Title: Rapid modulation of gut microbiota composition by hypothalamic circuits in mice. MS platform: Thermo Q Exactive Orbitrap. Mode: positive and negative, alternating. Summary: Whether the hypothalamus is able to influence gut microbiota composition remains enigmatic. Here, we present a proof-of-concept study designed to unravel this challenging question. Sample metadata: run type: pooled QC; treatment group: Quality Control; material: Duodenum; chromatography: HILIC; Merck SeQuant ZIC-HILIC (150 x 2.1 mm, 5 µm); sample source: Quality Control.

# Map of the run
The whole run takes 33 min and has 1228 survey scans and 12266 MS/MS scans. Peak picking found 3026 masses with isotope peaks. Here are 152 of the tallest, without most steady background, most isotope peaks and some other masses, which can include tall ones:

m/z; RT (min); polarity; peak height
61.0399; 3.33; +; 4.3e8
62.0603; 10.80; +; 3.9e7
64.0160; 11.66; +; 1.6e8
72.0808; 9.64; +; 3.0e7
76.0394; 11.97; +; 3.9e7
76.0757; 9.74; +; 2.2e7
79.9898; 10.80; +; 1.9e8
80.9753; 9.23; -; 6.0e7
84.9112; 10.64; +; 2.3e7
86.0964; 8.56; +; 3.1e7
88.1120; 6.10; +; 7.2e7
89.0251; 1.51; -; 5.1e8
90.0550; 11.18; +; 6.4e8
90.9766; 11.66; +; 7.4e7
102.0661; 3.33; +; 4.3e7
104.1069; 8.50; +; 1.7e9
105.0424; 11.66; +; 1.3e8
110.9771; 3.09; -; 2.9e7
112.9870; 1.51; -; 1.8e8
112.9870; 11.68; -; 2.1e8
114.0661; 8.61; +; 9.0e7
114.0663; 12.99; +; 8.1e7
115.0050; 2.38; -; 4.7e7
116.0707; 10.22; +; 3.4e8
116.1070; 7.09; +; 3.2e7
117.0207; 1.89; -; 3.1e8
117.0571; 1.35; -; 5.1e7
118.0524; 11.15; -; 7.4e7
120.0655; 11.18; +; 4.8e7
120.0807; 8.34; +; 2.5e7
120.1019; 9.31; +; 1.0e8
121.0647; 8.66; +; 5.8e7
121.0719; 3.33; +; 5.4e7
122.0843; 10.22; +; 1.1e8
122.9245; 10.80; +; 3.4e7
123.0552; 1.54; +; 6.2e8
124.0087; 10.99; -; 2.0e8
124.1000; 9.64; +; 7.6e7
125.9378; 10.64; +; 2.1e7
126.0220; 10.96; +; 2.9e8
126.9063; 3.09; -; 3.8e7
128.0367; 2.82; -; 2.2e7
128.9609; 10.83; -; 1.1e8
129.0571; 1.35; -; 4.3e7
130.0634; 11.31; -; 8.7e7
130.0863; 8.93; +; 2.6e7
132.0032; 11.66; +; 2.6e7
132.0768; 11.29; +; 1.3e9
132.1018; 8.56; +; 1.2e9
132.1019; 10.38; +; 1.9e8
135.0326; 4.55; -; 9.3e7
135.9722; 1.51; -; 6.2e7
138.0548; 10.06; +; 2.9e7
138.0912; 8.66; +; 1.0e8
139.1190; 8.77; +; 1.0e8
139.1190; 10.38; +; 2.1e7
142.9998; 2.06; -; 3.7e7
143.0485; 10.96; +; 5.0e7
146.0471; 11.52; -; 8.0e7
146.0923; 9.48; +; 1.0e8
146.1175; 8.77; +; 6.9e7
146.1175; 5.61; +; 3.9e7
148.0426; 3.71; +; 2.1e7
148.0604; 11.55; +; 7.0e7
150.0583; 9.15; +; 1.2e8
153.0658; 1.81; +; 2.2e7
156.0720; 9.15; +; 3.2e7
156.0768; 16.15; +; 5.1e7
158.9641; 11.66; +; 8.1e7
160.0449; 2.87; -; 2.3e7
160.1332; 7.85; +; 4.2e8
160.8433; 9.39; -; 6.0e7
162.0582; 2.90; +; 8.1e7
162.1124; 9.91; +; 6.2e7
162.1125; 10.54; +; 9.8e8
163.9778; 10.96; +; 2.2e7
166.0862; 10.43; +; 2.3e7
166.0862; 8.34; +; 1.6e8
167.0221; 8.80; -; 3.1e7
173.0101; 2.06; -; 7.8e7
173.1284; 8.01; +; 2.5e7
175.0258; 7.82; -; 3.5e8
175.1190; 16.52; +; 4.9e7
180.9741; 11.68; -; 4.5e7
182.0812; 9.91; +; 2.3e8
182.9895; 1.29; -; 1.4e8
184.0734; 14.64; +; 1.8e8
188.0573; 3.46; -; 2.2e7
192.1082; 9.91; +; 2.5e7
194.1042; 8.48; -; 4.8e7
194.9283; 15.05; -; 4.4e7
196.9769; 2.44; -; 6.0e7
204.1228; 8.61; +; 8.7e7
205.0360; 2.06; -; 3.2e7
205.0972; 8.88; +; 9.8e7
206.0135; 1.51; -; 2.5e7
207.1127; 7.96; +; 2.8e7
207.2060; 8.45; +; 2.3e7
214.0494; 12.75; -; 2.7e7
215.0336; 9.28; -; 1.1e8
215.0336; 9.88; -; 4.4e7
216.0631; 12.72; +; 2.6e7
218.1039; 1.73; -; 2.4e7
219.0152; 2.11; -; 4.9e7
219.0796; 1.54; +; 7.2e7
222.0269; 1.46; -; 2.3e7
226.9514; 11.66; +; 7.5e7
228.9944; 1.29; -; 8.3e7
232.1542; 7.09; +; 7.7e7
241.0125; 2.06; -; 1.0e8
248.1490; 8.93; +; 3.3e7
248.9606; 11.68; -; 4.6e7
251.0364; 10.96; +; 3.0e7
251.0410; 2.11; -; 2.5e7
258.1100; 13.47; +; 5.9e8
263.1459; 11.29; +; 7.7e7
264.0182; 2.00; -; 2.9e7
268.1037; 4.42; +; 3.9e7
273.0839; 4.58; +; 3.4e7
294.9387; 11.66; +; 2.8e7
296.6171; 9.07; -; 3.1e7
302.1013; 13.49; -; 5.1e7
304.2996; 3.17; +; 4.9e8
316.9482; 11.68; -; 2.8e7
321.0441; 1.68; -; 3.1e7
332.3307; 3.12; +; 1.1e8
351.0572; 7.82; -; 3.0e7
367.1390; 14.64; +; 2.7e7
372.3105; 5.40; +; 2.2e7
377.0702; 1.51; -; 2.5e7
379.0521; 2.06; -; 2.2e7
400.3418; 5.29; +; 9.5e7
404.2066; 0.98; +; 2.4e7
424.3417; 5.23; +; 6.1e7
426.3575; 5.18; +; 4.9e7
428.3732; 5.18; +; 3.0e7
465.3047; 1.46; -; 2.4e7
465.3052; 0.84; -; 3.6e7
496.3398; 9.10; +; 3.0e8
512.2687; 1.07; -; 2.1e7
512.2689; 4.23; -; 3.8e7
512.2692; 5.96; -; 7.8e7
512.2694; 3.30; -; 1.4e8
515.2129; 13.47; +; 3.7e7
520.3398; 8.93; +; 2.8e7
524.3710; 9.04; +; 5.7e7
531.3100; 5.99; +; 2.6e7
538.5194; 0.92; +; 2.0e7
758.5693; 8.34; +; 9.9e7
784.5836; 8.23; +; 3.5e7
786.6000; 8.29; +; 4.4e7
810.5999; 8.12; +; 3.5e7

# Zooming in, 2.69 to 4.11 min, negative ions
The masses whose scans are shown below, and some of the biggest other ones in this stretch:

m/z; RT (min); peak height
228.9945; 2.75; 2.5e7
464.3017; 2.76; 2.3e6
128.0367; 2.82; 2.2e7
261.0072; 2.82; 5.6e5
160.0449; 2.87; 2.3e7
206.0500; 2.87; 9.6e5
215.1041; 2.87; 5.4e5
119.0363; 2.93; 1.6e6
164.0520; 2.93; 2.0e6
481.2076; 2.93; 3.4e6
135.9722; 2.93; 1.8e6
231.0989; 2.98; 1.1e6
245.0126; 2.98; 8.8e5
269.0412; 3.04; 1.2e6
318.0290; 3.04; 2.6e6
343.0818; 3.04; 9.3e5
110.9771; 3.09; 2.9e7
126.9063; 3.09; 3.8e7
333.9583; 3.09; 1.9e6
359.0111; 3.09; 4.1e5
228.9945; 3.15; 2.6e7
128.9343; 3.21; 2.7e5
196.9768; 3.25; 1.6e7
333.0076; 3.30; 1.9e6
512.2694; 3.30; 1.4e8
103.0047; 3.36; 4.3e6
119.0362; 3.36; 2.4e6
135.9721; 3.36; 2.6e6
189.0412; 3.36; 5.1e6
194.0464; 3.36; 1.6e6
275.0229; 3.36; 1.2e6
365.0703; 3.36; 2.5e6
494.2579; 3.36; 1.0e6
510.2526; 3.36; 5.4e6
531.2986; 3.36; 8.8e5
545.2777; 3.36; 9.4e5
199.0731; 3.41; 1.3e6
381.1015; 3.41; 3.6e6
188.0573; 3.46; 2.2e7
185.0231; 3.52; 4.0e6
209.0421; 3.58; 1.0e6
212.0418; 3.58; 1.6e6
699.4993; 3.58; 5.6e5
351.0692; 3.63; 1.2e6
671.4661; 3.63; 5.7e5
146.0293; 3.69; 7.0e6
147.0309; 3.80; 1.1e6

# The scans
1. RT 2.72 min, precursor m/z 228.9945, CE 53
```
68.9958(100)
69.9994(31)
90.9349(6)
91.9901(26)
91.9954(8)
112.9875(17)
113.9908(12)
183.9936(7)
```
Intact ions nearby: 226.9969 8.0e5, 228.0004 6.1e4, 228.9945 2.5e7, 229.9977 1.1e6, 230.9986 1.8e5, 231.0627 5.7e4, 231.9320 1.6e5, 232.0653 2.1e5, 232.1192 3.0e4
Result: The ion is C4H3F6O4-. Likely class: Organooxygen compounds. A better scan would help confirm this.
Peaks: 68.9958 CF3- (loss of C3H3F3O4)

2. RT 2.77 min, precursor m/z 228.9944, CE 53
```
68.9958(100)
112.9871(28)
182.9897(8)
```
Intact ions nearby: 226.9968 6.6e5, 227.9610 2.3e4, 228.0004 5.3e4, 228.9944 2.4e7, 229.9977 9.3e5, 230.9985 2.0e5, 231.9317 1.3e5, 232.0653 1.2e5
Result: Tentative composition C4H3F6O4-.
Peaks: 182.9897 C3HF6O2- (loss of CH2O2) | 68.9958 CF3- (loss of C3H3F3O4)

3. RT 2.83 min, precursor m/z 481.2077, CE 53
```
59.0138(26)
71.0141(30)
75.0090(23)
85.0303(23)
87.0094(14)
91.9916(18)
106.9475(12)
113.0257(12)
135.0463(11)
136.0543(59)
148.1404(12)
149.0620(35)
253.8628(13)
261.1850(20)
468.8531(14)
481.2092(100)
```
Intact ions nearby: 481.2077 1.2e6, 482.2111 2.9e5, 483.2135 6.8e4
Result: Tentative composition C24H33O10-. A better scan would help confirm this.

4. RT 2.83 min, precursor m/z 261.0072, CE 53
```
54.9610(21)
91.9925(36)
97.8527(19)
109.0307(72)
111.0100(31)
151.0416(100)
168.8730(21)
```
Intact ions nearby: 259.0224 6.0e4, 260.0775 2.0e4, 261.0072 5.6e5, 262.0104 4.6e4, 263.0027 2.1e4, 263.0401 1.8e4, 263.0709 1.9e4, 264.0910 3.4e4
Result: Tentative composition C9H9O7S-. Another ion of the same compound would help confirm this.

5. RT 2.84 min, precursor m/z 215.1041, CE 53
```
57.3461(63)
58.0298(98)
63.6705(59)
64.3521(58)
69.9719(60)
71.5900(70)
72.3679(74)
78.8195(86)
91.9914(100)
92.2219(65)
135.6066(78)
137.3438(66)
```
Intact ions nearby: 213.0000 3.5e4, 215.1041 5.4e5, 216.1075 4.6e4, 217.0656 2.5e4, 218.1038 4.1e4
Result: Tentative composition C9H15N2O4-. A better scan would help confirm this. Some main peaks are unassigned, so the spectrum may be mixed.

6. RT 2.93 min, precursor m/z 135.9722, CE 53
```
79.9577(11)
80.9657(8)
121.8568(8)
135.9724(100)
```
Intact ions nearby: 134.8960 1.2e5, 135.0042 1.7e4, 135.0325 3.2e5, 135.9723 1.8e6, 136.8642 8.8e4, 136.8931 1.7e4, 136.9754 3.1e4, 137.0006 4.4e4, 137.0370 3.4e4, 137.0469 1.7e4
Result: Likely inorganic or metal-containing ion. A better scan would help confirm this.

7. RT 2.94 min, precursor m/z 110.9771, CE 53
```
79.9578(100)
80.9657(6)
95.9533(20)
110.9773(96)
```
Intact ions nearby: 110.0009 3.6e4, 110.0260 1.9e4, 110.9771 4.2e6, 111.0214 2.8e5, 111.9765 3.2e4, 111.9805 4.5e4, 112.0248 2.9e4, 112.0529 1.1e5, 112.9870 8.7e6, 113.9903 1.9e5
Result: Likely inorganic or metal-containing ion.

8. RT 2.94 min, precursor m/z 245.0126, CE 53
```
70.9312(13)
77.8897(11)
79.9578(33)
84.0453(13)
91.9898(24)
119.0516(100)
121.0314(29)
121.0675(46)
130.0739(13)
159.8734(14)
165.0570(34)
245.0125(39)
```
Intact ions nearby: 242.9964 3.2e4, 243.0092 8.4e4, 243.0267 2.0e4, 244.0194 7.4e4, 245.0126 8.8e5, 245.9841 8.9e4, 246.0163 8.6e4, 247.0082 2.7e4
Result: The ion is C9H9O6S-.

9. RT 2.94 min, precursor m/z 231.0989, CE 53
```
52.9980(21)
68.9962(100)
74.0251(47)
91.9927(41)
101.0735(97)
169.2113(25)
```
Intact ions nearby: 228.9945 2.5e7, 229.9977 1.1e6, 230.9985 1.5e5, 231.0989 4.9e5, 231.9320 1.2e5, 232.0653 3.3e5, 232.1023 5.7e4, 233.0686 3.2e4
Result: Likely formula C9H16N2O5 ([M-H]-, ion C9H15N2O5-). Some main peaks are unassigned, so the spectrum may be mixed.

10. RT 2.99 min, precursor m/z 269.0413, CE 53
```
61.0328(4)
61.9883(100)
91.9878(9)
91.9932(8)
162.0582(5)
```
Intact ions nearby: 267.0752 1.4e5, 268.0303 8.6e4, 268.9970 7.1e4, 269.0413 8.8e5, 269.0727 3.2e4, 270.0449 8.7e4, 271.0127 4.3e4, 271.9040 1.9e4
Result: The ion is C10H9N2O7-. A better scan would help confirm this.

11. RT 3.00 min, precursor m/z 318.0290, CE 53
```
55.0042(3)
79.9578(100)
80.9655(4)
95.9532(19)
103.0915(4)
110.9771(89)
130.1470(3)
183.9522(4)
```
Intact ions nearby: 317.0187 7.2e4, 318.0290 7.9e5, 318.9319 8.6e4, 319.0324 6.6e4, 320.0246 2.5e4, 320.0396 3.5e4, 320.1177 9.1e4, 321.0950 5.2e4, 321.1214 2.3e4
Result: Likely inorganic or metal-containing ion.

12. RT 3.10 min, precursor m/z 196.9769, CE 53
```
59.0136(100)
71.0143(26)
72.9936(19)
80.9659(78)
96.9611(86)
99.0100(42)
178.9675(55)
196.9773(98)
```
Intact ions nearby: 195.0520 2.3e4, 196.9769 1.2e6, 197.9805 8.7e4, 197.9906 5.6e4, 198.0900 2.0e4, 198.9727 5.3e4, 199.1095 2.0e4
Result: Losses from the precursor: H2O to 178.9675. Small ions: 72.9936 C2HO3-, 71.0143 C3H3O2-, 59.0136 C2H3O2-.

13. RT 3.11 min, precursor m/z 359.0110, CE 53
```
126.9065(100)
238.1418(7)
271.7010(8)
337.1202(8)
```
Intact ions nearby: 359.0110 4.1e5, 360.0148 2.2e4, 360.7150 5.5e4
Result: Likely inorganic or metal-containing ion.

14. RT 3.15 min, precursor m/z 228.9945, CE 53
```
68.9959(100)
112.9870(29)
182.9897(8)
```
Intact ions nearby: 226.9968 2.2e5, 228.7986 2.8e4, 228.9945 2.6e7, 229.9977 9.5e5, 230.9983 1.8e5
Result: Tentative composition C4H3F6O4-.
Peaks: 182.9897 C3HF6O2- (loss of CH2O2) | 68.9959 CF3- (loss of C3H3F3O4)

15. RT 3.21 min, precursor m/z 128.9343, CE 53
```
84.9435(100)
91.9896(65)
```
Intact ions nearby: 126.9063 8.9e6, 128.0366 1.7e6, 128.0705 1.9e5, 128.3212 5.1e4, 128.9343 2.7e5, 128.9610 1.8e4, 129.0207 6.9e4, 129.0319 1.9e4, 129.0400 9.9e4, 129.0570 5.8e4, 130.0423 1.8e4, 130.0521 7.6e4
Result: Likely inorganic or metal-containing ion. A better scan would help confirm this.

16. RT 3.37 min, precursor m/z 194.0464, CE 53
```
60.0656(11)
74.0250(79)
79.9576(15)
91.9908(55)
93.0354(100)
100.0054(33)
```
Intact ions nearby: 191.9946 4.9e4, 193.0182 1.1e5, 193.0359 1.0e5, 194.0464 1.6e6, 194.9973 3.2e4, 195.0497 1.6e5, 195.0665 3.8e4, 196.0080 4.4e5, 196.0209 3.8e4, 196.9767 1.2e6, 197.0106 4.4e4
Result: The ion is C9H8NO4-. Likely class: Carboxylic acids and derivatives.
Peaks: 93.0354 C6H5O- (loss of C3H3NO3) | 74.0250 C2H4NO2- (loss of C7H4O2)

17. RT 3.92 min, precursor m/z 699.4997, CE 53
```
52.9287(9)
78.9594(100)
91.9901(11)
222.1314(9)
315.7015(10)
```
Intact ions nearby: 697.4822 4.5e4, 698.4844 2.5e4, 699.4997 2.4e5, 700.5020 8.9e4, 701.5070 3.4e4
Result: Ranked ion formulas (unconfirmed): C38H73N2O5P2- 0.10.

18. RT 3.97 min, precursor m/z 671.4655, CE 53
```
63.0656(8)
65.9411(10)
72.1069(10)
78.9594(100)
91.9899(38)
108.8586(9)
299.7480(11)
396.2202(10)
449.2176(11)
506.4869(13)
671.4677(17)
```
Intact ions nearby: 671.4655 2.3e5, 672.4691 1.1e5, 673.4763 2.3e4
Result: Tentatively the lipid PA 34:2 (C37H69O8P, [M-H]-).
Peaks: 671.4677 C37H68O8P- precursor | 78.9594 O3P-

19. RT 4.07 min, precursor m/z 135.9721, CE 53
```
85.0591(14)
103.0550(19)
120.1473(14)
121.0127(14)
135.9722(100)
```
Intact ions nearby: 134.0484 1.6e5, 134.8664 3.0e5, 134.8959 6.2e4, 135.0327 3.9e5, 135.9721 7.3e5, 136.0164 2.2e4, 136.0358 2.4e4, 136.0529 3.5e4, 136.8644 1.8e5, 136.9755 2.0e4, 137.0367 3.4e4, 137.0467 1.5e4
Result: Likely inorganic or metal-containing ion. A better scan would help confirm this.

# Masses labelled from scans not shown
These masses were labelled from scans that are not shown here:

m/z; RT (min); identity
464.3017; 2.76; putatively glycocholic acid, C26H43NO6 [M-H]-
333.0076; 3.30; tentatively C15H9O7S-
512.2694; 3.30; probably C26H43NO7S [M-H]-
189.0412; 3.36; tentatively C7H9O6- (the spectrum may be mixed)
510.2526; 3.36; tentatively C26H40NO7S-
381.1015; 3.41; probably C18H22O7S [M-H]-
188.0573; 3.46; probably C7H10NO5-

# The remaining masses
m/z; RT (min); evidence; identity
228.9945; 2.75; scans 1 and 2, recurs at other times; probably C4H3F6O4- (perhaps background, or a peak's tail)
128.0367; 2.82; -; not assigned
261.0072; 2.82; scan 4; tentatively C9H9O7S-
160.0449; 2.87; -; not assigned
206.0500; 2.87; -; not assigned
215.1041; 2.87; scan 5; tentatively C9H15N2O4- (the spectrum may be mixed)
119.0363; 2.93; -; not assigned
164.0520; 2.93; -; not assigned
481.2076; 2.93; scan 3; tentatively C24H33O10-
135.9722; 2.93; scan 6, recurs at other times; probably an inorganic or metal-containing ion (perhaps background, or a peak's tail)
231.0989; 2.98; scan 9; probably C9H16N2O5 [M-H]- (the spectrum may be mixed)
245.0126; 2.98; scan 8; probably C9H9O6S-
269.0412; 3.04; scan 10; probably C10H9N2O7-
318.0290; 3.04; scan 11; probably an inorganic or metal-containing ion
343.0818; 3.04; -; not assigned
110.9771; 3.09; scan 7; probably an inorganic or metal-containing ion
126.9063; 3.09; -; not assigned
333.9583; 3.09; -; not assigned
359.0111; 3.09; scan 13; probably an inorganic or metal-containing ion
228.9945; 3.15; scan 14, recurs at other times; tentatively C4H3F6O4- (perhaps background, or a peak's tail)
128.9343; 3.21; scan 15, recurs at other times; probably an inorganic or metal-containing ion (perhaps background, or a peak's tail)
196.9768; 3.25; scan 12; not assigned
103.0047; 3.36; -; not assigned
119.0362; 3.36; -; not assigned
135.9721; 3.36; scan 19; probably an inorganic or metal-containing ion
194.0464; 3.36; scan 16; C9H8NO4-
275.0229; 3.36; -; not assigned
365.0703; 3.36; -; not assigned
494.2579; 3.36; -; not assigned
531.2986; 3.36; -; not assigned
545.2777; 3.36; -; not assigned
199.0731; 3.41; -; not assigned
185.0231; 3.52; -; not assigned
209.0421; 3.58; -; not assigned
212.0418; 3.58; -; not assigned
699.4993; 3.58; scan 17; not assigned
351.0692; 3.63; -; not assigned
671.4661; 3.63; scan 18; tentatively PA 34:2, C37H69O8P [M-H]-
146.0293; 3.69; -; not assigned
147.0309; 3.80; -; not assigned